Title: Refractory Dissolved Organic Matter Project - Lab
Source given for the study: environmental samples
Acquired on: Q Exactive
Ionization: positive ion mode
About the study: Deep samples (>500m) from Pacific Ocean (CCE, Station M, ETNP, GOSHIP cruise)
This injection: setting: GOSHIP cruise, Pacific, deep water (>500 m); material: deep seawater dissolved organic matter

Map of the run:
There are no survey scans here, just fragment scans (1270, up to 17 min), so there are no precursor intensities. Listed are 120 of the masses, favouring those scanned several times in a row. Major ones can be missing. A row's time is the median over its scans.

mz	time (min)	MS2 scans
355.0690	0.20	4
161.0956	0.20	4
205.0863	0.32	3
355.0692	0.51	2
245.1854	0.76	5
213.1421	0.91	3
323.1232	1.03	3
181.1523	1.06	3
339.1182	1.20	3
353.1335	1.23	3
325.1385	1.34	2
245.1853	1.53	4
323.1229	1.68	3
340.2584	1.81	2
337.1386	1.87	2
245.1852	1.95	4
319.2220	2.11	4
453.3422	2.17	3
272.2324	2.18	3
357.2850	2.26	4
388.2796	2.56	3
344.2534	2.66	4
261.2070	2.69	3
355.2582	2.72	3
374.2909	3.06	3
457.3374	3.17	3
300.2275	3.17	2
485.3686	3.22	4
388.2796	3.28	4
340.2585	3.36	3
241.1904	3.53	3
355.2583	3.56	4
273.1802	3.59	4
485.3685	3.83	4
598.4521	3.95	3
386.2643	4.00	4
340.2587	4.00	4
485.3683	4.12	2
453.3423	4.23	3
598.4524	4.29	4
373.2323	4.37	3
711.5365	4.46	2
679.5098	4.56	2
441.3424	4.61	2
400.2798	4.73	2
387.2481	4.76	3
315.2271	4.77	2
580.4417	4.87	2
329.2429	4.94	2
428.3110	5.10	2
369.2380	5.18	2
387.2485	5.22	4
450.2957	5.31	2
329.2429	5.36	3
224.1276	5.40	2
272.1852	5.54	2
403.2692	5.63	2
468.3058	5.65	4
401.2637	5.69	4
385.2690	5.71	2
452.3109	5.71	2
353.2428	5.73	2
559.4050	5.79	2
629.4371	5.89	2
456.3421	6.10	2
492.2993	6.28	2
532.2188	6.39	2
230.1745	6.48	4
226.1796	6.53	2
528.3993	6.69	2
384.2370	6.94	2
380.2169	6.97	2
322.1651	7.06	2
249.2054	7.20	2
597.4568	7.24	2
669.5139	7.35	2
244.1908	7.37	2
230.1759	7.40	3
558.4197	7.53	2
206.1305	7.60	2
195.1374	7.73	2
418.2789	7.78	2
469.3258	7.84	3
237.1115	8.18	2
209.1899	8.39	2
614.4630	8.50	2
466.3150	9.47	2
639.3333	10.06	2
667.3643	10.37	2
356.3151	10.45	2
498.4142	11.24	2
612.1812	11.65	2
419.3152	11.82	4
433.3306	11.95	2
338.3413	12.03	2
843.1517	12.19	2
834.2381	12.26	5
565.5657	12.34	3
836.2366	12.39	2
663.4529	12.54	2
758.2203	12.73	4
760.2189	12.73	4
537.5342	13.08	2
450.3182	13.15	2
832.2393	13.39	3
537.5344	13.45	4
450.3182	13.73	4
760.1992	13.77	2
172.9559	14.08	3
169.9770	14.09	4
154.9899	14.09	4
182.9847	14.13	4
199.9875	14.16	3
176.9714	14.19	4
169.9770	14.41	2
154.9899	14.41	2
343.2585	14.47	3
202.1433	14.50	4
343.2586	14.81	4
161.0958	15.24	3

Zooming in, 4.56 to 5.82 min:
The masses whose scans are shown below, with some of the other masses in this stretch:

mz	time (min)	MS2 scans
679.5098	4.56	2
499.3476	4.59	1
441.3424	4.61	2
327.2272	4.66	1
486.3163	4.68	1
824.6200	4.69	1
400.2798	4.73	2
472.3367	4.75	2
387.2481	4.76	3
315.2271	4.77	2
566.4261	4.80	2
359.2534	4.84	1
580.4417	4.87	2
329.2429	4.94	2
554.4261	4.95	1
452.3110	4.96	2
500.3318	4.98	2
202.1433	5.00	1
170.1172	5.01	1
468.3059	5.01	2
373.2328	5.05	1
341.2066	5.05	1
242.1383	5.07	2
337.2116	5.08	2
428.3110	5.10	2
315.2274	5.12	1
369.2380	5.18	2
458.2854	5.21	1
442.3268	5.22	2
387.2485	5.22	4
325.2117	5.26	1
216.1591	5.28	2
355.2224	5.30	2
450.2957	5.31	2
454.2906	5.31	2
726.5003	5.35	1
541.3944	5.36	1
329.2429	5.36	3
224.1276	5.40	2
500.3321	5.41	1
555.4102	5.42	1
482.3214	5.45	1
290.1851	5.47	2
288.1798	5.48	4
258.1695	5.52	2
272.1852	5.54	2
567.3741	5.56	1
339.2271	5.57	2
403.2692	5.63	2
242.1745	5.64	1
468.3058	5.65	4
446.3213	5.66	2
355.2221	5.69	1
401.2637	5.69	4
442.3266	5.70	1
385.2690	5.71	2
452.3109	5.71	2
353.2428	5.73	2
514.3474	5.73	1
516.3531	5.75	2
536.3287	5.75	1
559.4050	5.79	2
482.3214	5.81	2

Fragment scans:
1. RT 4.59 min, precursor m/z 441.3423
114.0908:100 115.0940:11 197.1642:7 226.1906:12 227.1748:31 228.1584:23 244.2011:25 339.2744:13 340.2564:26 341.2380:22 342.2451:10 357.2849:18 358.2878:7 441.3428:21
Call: Best ion formula, uncertain: C23H45N4O4+. Estimated probability 0.68.
Peaks:
  m/z 441.3428 C23H45N4O4+ (precursor)
  m/z 357.2849 C18H37N4O3+
  m/z 339.2744 C18H35N4O2+
  m/z 244.2011 C12H26N3O2+
  m/z 228.1584 C12H22NO3+
  m/z 227.1748 C12H23N2O2+
  m/z 226.1906 C12H24N3O+
  m/z 197.1642 C11H21N2O+
  m/z 114.0908 C6H12NO+

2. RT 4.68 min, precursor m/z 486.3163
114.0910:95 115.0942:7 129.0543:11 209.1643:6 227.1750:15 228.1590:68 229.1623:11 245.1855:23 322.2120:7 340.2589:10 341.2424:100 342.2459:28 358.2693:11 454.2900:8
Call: [M+H]+ of C24H43N3O7; best candidate, uncertain: O=C(O)CCCCCNC(=O)CCCCCNC(=O)CCCCCNC(=O)CCCCC(=O)O. Estimated probability 0.69.
Peaks:
  m/z 454.2900 C23H40N3O6+
  m/z 358.2693 C18H36N3O4+
  m/z 341.2424 C18H33N2O4+
  m/z 340.2589 C18H34N3O3+
  m/z 322.2120 C17H28N3O3+
  m/z 245.1855 C12H25N2O3+
  m/z 228.1590 C12H22NO3+
  m/z 227.1750 C12H23N2O2+
  m/z 209.1643 C12H21N2O+
  m/z 129.0543 C6H9O3+
  m/z 114.0910 C6H12NO+
Ranked candidates for C24H43N3O7 [M+H]+:
  O=C(O)CCCCCNC(=O)CCCCCNC(=O)CCCCCNC(=O)CCCCC(=O)O: 69%
  none of these: 31%

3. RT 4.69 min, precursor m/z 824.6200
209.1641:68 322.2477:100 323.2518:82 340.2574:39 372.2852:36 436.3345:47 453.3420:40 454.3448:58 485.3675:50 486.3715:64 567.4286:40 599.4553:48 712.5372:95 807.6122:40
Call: Formula: undetermined. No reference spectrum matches.

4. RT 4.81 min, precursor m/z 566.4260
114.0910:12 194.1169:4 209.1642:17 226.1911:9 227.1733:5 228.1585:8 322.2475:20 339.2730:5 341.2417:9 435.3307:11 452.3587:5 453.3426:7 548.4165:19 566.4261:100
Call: [M+H]+ of C30H55N5O5; best candidate, uncertain: O=C1CCCCCNC(=O)CCCCCNC(=O)CCCCCNC(=O)CCCCCNC(=O)CCCCCN1. Estimated probability 0.55.
Peaks:
  m/z 566.4261 C30H56N5O5+ (precursor)
  m/z 548.4165 C30H54N5O4+
  m/z 453.3426 C24H45N4O4+
  m/z 452.3587 C24H46N5O3+
  m/z 435.3307 C24H43N4O3+
  m/z 341.2417 C18H33N2O4+
  m/z 339.2730 C18H35N4O2+
  m/z 322.2475 C18H32N3O2+
  m/z 228.1585 C12H22NO3+
  m/z 226.1911 C12H24N3O+
  m/z 209.1642 C12H21N2O+
  m/z 194.1169 C11H16NO2+
  m/z 114.0910 C6H12NO+
Ranked candidates for C30H55N5O5 [M+H]+:
  O=C1CCCCCNC(=O)CCCCCNC(=O)CCCCCNC(=O)CCCCCNC(=O)CCCCCN1: 55%
  none of these: 45%

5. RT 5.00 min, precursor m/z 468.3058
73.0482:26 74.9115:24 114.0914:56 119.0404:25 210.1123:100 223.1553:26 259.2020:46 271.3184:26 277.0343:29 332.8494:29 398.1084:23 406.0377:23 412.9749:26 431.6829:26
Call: Composition C24H42N3O6+; not identified further. This scan alone may not settle the call.

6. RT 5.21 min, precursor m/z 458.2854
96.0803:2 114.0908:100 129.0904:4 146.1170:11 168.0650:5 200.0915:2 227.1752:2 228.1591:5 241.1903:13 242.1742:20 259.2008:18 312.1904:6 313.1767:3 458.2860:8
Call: Best ion formula, uncertain: C22H40N3O7+. Estimated probability 0.51.
Peaks:
  m/z 458.2860 C22H40N3O7+ (precursor)
  m/z 312.1904 C15H26N3O4+
  m/z 259.2008 C13H27N2O3+
  m/z 242.1742 C13H24NO3+
  m/z 241.1903 C13H25N2O2+
  m/z 228.1591 C12H22NO3+
  m/z 168.0650 C8H10NO3+
  m/z 146.1170 C7H16NO2+
  m/z 129.0904 C7H13O2+
  m/z 114.0908 C6H12NO+

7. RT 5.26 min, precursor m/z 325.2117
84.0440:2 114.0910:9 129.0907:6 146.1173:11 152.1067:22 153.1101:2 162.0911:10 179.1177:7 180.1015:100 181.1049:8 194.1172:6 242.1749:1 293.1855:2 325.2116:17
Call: Ion C17H29N2O4+, likely [M+H]+ of C17H28N2O4; structure open. Estimated probability 0.74.
Peaks:
  m/z 325.2116 C17H29N2O4+ (precursor)
  m/z 194.1172 C11H16NO2+
  m/z 180.1015 C10H14NO2+
  m/z 179.1177 C10H15N2O+
  m/z 162.0911 C10H12NO+
  m/z 152.1067 C9H14NO+
  m/z 146.1173 C7H16NO2+
  m/z 129.0907 C7H13O2+
  m/z 114.0910 C6H12NO+
Ranked candidates for C17H28N2O4 [M+H]+:
  COC(=O)CCCCCNC(=O)CCCCCN1CC=CC1=O (in silico): 11%
  none of these: 89%

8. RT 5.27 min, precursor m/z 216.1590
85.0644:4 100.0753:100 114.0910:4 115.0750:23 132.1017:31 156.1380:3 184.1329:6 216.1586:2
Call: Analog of Val-C5:0 (CCCCC(=O)NC(C(=O)O)C(C)C); mass difference +14.0157, +CH2. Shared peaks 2, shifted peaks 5. So [M+H]+ of C11H21NO3. Likely change: one more CH2 (methylated form or homolog).
Peaks:
  m/z 216.1586 C11H22NO3+ (precursor)
  m/z 184.1329 C10H18NO2+
  m/z 156.1380 C9H18NO+
  m/z 132.1017 C6H14NO2+
  m/z 115.0750 C6H11O2+
  m/z 114.0910 C6H12NO+
  m/z 100.0753 C5H10NO+
  m/z 85.0644 C5H9O+

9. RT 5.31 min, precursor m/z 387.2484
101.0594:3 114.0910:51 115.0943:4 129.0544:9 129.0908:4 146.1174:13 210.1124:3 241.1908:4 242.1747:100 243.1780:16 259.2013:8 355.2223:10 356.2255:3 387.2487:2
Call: Ion C19H35N2O6+, likely [M+H]+ of C19H34N2O6; structure open. Estimated probability 0.97.
Peaks:
  m/z 387.2487 C19H35N2O6+ (precursor)
  m/z 355.2223 C18H31N2O5+
  m/z 259.2013 C13H27N2O3+
  m/z 242.1747 C13H24NO3+
  m/z 241.1908 C13H25N2O2+
  m/z 146.1174 C7H16NO2+
  m/z 129.0544 C6H9O3+
  m/z 114.0910 C6H12NO+
Ranked candidates for C19H34N2O6 [M+H]+:
  COC(=O)CCCCCNC(=O)CCCCCNC(=O)CCCCC(=O)O (in silico): 16%
  none of these: 84%

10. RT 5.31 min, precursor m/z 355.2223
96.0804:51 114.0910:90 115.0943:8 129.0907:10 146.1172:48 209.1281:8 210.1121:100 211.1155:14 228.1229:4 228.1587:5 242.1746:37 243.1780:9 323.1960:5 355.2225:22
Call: Ion C18H31N2O5+, likely [M+H]+ of C18H30N2O5; structure open. Estimated probability 0.86.
Peaks:
  m/z 355.2225 C18H31N2O5+ (precursor)
  m/z 323.1960 C17H27N2O4+
  m/z 242.1746 C13H24NO3+
  m/z 228.1587 C12H22NO3+
  m/z 228.1229 C11H18NO4+
  m/z 210.1121 C11H16NO3+
  m/z 209.1281 C11H17N2O2+
  m/z 146.1172 C7H16NO2+
  m/z 129.0907 C7H13O2+
  m/z 114.0910 C6H12NO+
  m/z 96.0804 C6H10N+

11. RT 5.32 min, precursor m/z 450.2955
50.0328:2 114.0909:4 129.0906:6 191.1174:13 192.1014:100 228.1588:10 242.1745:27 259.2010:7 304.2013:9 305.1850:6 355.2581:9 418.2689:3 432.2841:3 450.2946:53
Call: Ion C24H40N3O5+, likely [M+H]+ of C24H39N3O5; structure open. Estimated probability 0.97. Class: Fatty Acyls.
Peaks:
  m/z 450.2946 C24H40N3O5+ (precursor)
  m/z 355.2581 C19H35N2O4+
  m/z 305.1850 C17H25N2O3+
  m/z 304.2013 C17H26N3O2+
  m/z 259.2010 C13H27N2O3+
  m/z 242.1745 C13H24NO3+
  m/z 228.1588 C12H22NO3+
  m/z 192.1014 C11H14NO2+
  m/z 191.1174 C11H15N2O+
  m/z 129.0906 C7H13O2+
  m/z 114.0909 C6H12NO+

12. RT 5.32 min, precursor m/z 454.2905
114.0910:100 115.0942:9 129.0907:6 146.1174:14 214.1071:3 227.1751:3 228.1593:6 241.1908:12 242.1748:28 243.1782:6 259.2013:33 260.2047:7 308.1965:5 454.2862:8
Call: Ion C23H40N3O6+, likely [M+H]+ of C23H39N3O6; structure open. Estimated probability 0.71.
Peaks:
  m/z 454.2862 C23H40N3O6+ (precursor)
  m/z 308.1965 C16H26N3O3+
  m/z 259.2013 C13H27N2O3+
  m/z 242.1748 C13H24NO3+
  m/z 241.1908 C13H25N2O2+
  m/z 228.1593 C12H22NO3+
  m/z 146.1174 C7H16NO2+
  m/z 129.0907 C7H13O2+
  m/z 114.0910 C6H12NO+
Ranked candidates for C23H39N3O6 [M+H]+:
  COC(=O)CCCCCNC(=O)CCCCCNC(=O)CCCCCN1C(=O)CCC1=O (in silico): 11%
  none of these: 89%

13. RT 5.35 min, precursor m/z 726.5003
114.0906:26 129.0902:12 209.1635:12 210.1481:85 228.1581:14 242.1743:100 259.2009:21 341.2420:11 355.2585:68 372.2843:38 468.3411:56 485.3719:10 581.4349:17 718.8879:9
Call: Fragments with one fitting formula: 129.0902 C7H13O2+, 114.0906 C6H12NO+. Formula: undetermined. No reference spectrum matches.

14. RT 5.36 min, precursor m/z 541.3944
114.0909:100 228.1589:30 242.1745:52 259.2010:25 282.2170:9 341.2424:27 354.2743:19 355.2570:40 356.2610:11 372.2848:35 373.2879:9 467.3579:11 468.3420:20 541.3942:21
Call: Ion C28H53N4O6+, likely [M+H]+ of C28H52N4O6; structure open. Estimated probability 1.00. Class: Fatty Acyls.
Peaks:
  m/z 541.3942 C28H53N4O6+ (precursor)
  m/z 468.3420 C25H46N3O5+
  m/z 467.3579 C25H47N4O4+
  m/z 372.2848 C19H38N3O4+
  m/z 355.2570 C19H35N2O4+
  m/z 354.2743 C19H36N3O3+
  m/z 341.2424 C18H33N2O4+
  m/z 282.2170 C15H28N3O2+
  m/z 259.2010 C13H27N2O3+
  m/z 242.1745 C13H24NO3+
  m/z 228.1589 C12H22NO3+
  m/z 114.0909 C6H12NO+
Ranked candidates for C28H52N4O6 [M+H]+:
  CCC(=O)NCCCCCC(=O)NCCCCCC(=O)NCCCCCC(=O)NCCCCCC(=O)OC (in silico): 10%
  none of these: 90%

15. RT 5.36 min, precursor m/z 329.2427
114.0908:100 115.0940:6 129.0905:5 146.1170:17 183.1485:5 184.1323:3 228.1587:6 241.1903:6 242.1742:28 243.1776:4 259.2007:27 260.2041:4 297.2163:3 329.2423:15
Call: Ion C17H33N2O4+, likely [M+H]+ of C17H32N2O4; structure open. Estimated probability 0.98.
Peaks:
  m/z 329.2423 C17H33N2O4+ (precursor)
  m/z 259.2007 C13H27N2O3+
  m/z 242.1742 C13H24NO3+
  m/z 241.1903 C13H25N2O2+
  m/z 228.1587 C12H22NO3+
  m/z 183.1485 C10H19N2O+
  m/z 146.1170 C7H16NO2+
  m/z 129.0905 C7H13O2+
  m/z 114.0908 C6H12NO+

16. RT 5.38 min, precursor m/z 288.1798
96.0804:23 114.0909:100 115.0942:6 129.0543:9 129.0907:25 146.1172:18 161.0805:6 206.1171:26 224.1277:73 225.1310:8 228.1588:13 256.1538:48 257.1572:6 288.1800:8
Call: Ion C14H26NO5+, likely [M+H]+ of C14H25NO5; structure open. Estimated probability 0.99.
Peaks:
  m/z 288.1800 C14H26NO5+ (precursor)
  m/z 256.1538 C13H22NO4+
  m/z 228.1588 C12H22NO3+
  m/z 224.1277 C12H18NO3+
  m/z 206.1171 C12H16NO2+
  m/z 161.0805 C7H13O4+
  m/z 146.1172 C7H16NO2+
  m/z 129.0907 C7H13O2+
  m/z 129.0543 C6H9O3+
  m/z 114.0909 C6H12NO+
  m/z 96.0804 C6H10N+
Ranked candidates for C14H25NO5 [M+H]+:
  COC(=O)CCCCCNC(=O)CCCCCC(=O)O (in silico): 10%
  COC(=O)CCCCCNC(=O)CCCCC(=O)OC (in silico): 5%
  none of these: 85%

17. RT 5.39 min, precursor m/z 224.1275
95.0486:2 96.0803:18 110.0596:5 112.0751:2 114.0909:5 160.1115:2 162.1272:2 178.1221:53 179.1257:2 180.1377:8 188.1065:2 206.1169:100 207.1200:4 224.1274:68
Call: Composition C12H18NO3+; not identified further. May be an in-source fragment. Estimated probability 1.00.
Peaks:
  m/z 224.1274 C12H18NO3+ (precursor)
  m/z 206.1169 C12H16NO2+
  m/z 180.1377 C11H18NO+
  m/z 178.1221 C11H16NO+
  m/z 114.0909 C6H12NO+
  m/z 110.0596 C6H8NO+
  m/z 96.0803 C6H10N+

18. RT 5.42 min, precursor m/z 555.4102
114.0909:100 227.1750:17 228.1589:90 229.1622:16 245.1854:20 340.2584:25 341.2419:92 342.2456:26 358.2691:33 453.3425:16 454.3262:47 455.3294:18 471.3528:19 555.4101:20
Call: Ion C29H55N4O6+, likely [M+H]+ of C29H54N4O6; structure open. Estimated probability 0.89.
Peaks:
  m/z 555.4101 C29H55N4O6+ (precursor)
  m/z 471.3528 C24H47N4O5+
  m/z 454.3262 C24H44N3O5+
  m/z 453.3425 C24H45N4O4+
  m/z 358.2691 C18H36N3O4+
  m/z 341.2419 C18H33N2O4+
  m/z 340.2584 C18H34N3O3+
  m/z 245.1854 C12H25N2O3+
  m/z 228.1589 C12H22NO3+
  m/z 227.1750 C12H23N2O2+
  m/z 114.0909 C6H12NO+
Ranked candidates for C29H54N4O6 [M+H]+:
  CCCCC(=O)NCCCCCC(=O)NCCCCCC(=O)NCCCCCC(=O)NCCCCCC(=O)O (in silico): 16%
  none of these: 84%

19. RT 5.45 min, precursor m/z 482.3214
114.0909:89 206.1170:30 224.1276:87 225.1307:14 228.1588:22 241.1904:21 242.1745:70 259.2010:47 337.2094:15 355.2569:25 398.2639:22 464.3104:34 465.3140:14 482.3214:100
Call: Ion C25H44N3O6+, likely [M+H]+ of C25H43N3O6; structure open. Estimated probability 0.85.
Peaks:
  m/z 482.3214 C25H44N3O6+ (precursor)
  m/z 464.3104 C25H42N3O5+
  m/z 398.2639 C20H36N3O5+
  m/z 355.2569 C19H35N2O4+
  m/z 259.2010 C13H27N2O3+
  m/z 242.1745 C13H24NO3+
  m/z 241.1904 C13H25N2O2+
  m/z 228.1588 C12H22NO3+
  m/z 224.1276 C12H18NO3+
  m/z 206.1170 C12H16NO2+
  m/z 114.0909 C6H12NO+

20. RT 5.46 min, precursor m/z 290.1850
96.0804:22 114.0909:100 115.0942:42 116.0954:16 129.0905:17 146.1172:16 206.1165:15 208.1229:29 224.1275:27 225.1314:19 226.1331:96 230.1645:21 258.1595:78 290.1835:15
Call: Precursor loses C2H4O2 to 230.1645. Fragments with one fitting formula: 146.1172 C7H16NO2+, 129.0905 C7H13O2+, 114.0909 C6H12NO+, 96.0804 C6H10N+. Ranked ion formulas (unconfirmed): C16H24N3O2+ 0.10. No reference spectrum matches.

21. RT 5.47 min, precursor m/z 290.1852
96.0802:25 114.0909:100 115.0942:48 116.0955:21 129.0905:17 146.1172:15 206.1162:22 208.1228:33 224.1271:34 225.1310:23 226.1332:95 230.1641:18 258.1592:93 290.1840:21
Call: Precursor loses CH4O to 258.1592, C2H4O2 to 230.1641. Fragments with one fitting formula: 146.1172 C7H16NO2+, 129.0905 C7H13O2+, 114.0909 C6H12NO+, 96.0802 C6H10N+. Ranked ion formulas (unconfirmed): C16H24N3O2+ 0.10. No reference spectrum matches.

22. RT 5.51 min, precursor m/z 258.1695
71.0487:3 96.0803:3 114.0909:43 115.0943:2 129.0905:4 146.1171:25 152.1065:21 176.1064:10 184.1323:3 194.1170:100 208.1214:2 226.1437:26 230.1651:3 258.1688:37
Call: Composition C13H24NO4+; not identified further. Estimated probability 0.96. Class: Fatty Acyls.
Peaks:
  m/z 258.1688 C13H24NO4+ (precursor)
  m/z 226.1437 C12H20NO3+
  m/z 194.1170 C11H16NO2+
  m/z 176.1064 C11H14NO+
  m/z 152.1065 C9H14NO+
  m/z 146.1171 C7H16NO2+
  m/z 114.0909 C6H12NO+

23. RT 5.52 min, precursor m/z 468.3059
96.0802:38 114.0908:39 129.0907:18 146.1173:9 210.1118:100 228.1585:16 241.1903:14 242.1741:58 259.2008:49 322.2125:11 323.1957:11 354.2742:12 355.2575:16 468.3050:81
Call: Ion C24H42N3O6+, likely [M+H]+ of C24H41N3O6; structure open. Estimated probability 0.79. Class: Carboxylic acids and derivatives.
Peaks:
  m/z 468.3050 C24H42N3O6+ (precursor)
  m/z 355.2575 C19H35N2O4+
  m/z 354.2742 C19H36N3O3+
  m/z 323.1957 C17H27N2O4+
  m/z 259.2008 C13H27N2O3+
  m/z 242.1741 C13H24NO3+
  m/z 241.1903 C13H25N2O2+
  m/z 228.1585 C12H22NO3+
  m/z 210.1118 C11H16NO3+
  m/z 146.1173 C7H16NO2+
  m/z 129.0907 C7H13O2+
  m/z 114.0908 C6H12NO+
  m/z 96.0802 C6H10N+
Ranked candidates for C24H41N3O6 [M+H]+:
  COC(=O)CCCCCNC(=O)CCCCCNC(=O)CCCCCN1C(=O)CC(C)C1=O (in silico): 14%
  none of these: 86%

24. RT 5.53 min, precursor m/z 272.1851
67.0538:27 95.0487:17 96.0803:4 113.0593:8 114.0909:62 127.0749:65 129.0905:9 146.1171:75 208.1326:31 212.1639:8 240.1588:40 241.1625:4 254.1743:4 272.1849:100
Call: Ion C14H26NO4+, likely [M+H]+ of C14H25NO4; structure open. Estimated probability 0.87.
Peaks:
  m/z 272.1849 C14H26NO4+ (precursor)
  m/z 254.1743 C14H24NO3+
  m/z 240.1588 C13H22NO3+
  m/z 212.1639 C12H22NO2+
  m/z 208.1326 C12H18NO2+
  m/z 146.1171 C7H16NO2+
  m/z 129.0905 C7H13O2+
  m/z 127.0749 C7H11O2+
  m/z 114.0909 C6H12NO+
  m/z 113.0593 C6H9O2+
  m/z 96.0803 C6H10N+
  m/z 95.0487 C6H7O+
  m/z 67.0538 C5H7+

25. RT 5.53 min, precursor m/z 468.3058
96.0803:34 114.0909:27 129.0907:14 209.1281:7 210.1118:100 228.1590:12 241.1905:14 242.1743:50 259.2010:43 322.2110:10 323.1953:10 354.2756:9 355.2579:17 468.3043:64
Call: Ion C24H42N3O6+, likely [M+H]+ of C24H41N3O6; structure open. Estimated probability 0.78.
Peaks:
  m/z 468.3043 C24H42N3O6+ (precursor)
  m/z 355.2579 C19H35N2O4+
  m/z 323.1953 C17H27N2O4+
  m/z 322.2110 C17H28N3O3+
  m/z 259.2010 C13H27N2O3+
  m/z 242.1743 C13H24NO3+
  m/z 241.1905 C13H25N2O2+
  m/z 228.1590 C12H22NO3+
  m/z 210.1118 C11H16NO3+
  m/z 209.1281 C11H17N2O2+
  m/z 129.0907 C7H13O2+
  m/z 114.0909 C6H12NO+
  m/z 96.0803 C6H10N+
Ranked candidates for C24H41N3O6 [M+H]+:
  COC(=O)CCCCCNC(=O)CCCCCNC(=O)CCCCCN1C(=O)CC(C)C1=O (in silico): 14%
  none of these: 86%

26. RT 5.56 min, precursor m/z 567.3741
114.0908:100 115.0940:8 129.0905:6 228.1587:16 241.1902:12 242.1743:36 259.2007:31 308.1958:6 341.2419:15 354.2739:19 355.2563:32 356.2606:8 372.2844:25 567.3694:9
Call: Best ion formula, uncertain: C29H51N4O7+. Estimated probability 0.55.
Peaks:
  m/z 567.3694 C29H51N4O7+ (precursor)
  m/z 372.2844 C19H38N3O4+
  m/z 355.2563 C19H35N2O4+
  m/z 354.2739 C19H36N3O3+
  m/z 341.2419 C18H33N2O4+
  m/z 308.1958 C16H26N3O3+
  m/z 259.2007 C13H27N2O3+
  m/z 242.1743 C13H24NO3+
  m/z 241.1902 C13H25N2O2+
  m/z 228.1587 C12H22NO3+
  m/z 129.0905 C7H13O2+
  m/z 114.0908 C6H12NO+

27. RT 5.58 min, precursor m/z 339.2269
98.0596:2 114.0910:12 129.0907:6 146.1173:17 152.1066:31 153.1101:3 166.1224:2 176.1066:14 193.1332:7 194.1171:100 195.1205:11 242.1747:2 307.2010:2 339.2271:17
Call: Composition C18H31N2O4+; not identified further. Estimated probability 0.99.
Peaks:
  m/z 339.2271 C18H31N2O4+ (precursor)
  m/z 194.1171 C11H16NO2+
  m/z 193.1332 C11H17N2O+
  m/z 176.1066 C11H14NO+
  m/z 152.1066 C9H14NO+
  m/z 146.1173 C7H16NO2+
  m/z 129.0907 C7H13O2+
  m/z 114.0910 C6H12NO+

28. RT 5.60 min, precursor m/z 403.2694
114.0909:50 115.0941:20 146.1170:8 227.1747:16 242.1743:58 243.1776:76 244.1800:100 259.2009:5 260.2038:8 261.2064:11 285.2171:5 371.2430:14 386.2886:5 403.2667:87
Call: Precursor loses CH4O to 371.2430. Fragments with one fitting formula: 146.1170 C7H16NO2+, 114.0909 C6H12NO+. Formula: undetermined. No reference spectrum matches.

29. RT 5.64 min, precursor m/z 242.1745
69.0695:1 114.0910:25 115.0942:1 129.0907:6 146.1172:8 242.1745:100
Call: Composition C13H24NO3+; not identified further. Estimated probability 0.99.
Peaks:
  m/z 242.1745 C13H24NO3+ (precursor)
  m/z 146.1172 C7H16NO2+
  m/z 129.0907 C7H13O2+
  m/z 114.0910 C6H12NO+
  m/z 69.0695 C5H9+

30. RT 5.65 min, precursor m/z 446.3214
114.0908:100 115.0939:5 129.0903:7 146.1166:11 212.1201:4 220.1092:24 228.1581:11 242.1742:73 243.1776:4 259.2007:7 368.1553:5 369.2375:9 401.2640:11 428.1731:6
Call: Best ion formula, uncertain: C22H44N3O6+. Estimated probability 0.69.
Peaks:
  m/z 401.2640 C20H37N2O6+
  m/z 369.2375 C19H33N2O5+
  m/z 259.2007 C13H27N2O3+
  m/z 242.1742 C13H24NO3+
  m/z 228.1581 C12H22NO3+
  m/z 220.1092 C13H16O3+•
  m/z 146.1166 C7H16NO2+
  m/z 129.0903 C7H13O2+
  m/z 114.0908 C6H12NO+

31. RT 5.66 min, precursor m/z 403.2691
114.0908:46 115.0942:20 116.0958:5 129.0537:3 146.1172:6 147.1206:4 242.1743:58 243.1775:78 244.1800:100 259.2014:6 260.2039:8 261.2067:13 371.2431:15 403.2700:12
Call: Precursor loses CH4O to 371.2431. Fragments with one fitting formula: 146.1172 C7H16NO2+, 114.0908 C6H12NO+. Formula: undetermined. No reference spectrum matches.

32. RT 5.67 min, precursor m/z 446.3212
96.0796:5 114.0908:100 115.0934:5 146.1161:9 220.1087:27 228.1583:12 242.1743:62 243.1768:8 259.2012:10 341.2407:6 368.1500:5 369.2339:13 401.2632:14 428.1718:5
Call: Best ion formula, uncertain: C22H44N3O6+. Estimated probability 0.69.
Peaks:
  m/z 401.2632 C20H37N2O6+
  m/z 341.2407 C18H33N2O4+
  m/z 259.2012 C13H27N2O3+
  m/z 242.1743 C13H24NO3+
  m/z 228.1583 C12H22NO3+
  m/z 220.1087 C13H16O3+•
  m/z 146.1161 C7H16NO2+
  m/z 114.0908 C6H12NO+
  m/z 96.0796 C6H10N+

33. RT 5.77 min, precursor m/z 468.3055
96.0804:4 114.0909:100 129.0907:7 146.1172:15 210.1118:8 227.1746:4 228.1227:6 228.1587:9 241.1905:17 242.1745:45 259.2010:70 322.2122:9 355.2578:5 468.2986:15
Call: Ion C24H42N3O6+, likely [M+H]+ of C24H41N3O6; structure open. Estimated probability 0.81.
Peaks:
  m/z 355.2578 C19H35N2O4+
  m/z 322.2122 C17H28N3O3+
  m/z 259.2010 C13H27N2O3+
  m/z 242.1745 C13H24NO3+
  m/z 241.1905 C13H25N2O2+
  m/z 228.1587 C12H22NO3+
  m/z 228.1227 C11H18NO4+
  m/z 227.1746 C12H23N2O2+
  m/z 210.1118 C11H16NO3+
  m/z 146.1172 C7H16NO2+
  m/z 129.0907 C7H13O2+
  m/z 114.0909 C6H12NO+
Ranked candidates for C24H41N3O6 [M+H]+:
  COC(=O)CCCCCNC(=O)CCCCCNC(=O)CCCCCN1C(=O)CC(C)C1=O (in silico): 14%
  none of these: 86%

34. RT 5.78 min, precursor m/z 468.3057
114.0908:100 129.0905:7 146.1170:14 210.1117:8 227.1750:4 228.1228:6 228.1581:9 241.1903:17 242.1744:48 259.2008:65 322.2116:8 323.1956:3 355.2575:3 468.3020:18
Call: Ion C24H42N3O6+, likely [M+H]+ of C24H41N3O6; structure open. Estimated probability 0.81. Class: Carboxylic acids and derivatives.
Peaks:
  m/z 468.3020 C24H42N3O6+ (precursor)
  m/z 322.2116 C17H28N3O3+
  m/z 259.2008 C13H27N2O3+
  m/z 242.1744 C13H24NO3+
  m/z 241.1903 C13H25N2O2+
  m/z 228.1581 C12H22NO3+
  m/z 228.1228 C11H18NO4+
  m/z 227.1750 C12H23N2O2+
  m/z 210.1117 C11H16NO3+
  m/z 146.1170 C7H16NO2+
  m/z 129.0905 C7H13O2+
  m/z 114.0908 C6H12NO+
Ranked candidates for C24H41N3O6 [M+H]+:
  COC(=O)CCCCCNC(=O)CCCCCNC(=O)CCCCCN1C(=O)CC(C)C1=O (in silico): 14%
  none of these: 86%

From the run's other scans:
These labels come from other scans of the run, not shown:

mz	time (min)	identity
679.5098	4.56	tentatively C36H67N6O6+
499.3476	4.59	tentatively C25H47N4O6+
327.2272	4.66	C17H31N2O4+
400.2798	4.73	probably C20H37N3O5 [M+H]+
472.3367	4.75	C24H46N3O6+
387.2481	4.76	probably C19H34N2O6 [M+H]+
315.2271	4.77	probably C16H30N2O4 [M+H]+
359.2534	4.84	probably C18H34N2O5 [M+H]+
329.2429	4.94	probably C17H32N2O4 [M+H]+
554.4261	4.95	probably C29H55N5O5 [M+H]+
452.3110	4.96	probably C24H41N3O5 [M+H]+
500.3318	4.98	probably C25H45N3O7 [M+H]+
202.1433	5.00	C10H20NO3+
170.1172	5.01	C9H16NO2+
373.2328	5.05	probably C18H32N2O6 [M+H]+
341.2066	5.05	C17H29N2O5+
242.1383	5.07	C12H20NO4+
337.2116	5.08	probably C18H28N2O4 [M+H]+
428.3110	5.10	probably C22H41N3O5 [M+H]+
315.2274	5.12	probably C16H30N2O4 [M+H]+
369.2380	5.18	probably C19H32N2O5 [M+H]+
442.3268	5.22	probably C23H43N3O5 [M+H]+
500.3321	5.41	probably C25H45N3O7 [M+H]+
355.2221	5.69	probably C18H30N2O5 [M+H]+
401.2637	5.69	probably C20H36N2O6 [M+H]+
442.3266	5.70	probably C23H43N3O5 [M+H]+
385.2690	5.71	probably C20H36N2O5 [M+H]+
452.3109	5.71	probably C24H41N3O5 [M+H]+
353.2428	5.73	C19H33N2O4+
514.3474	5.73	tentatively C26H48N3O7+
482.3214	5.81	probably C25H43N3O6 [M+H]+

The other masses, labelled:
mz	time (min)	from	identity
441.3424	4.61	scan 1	tentatively C23H45N4O4+
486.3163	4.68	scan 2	tentatively O=C(O)CCCCCNC(=O)CCCCCNC(=O)CCCCCNC(=O)CCCCC(=O)O, C24H43N3O7 [M+H]+, usually a lab contaminant
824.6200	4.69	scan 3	unknown
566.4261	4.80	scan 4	tentatively O=C1CCCCCNC(=O)CCCCCNC(=O)CCCCCNC(=O)CCCCCNC(=O)CCCCCN1, C30H55N5O5 [M+H]+, usually a lab contaminant
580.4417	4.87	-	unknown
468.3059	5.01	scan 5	probably C24H42N3O6+
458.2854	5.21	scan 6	tentatively C22H40N3O7+
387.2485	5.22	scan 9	probably C19H34N2O6 [M+H]+
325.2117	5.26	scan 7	probably C17H28N2O4 [M+H]+
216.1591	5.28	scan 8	probably C11H21NO3 [M+H]+
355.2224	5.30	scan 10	probably C18H30N2O5 [M+H]+
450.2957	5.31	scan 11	probably C24H39N3O5 [M+H]+
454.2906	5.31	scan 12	probably C23H39N3O6 [M+H]+
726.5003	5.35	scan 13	unknown
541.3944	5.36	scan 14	probably C28H52N4O6 [M+H]+
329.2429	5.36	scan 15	probably C17H32N2O4 [M+H]+
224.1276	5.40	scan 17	C12H18NO3+
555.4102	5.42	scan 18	probably C29H54N4O6 [M+H]+
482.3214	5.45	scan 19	probably C25H43N3O6 [M+H]+
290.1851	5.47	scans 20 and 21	unknown
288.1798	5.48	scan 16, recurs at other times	probably C14H25NO5 [M+H]+ (perhaps background, or a peak's tail)
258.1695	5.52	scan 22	C13H24NO4+
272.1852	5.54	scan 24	probably C14H25NO4 [M+H]+
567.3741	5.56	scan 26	tentatively C29H51N4O7+
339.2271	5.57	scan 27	C18H31N2O4+
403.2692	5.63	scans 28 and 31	unknown
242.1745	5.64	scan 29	C13H24NO3+
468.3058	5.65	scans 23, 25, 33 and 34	probably C24H41N3O6 [M+H]+
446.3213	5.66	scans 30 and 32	tentatively C22H44N3O6+
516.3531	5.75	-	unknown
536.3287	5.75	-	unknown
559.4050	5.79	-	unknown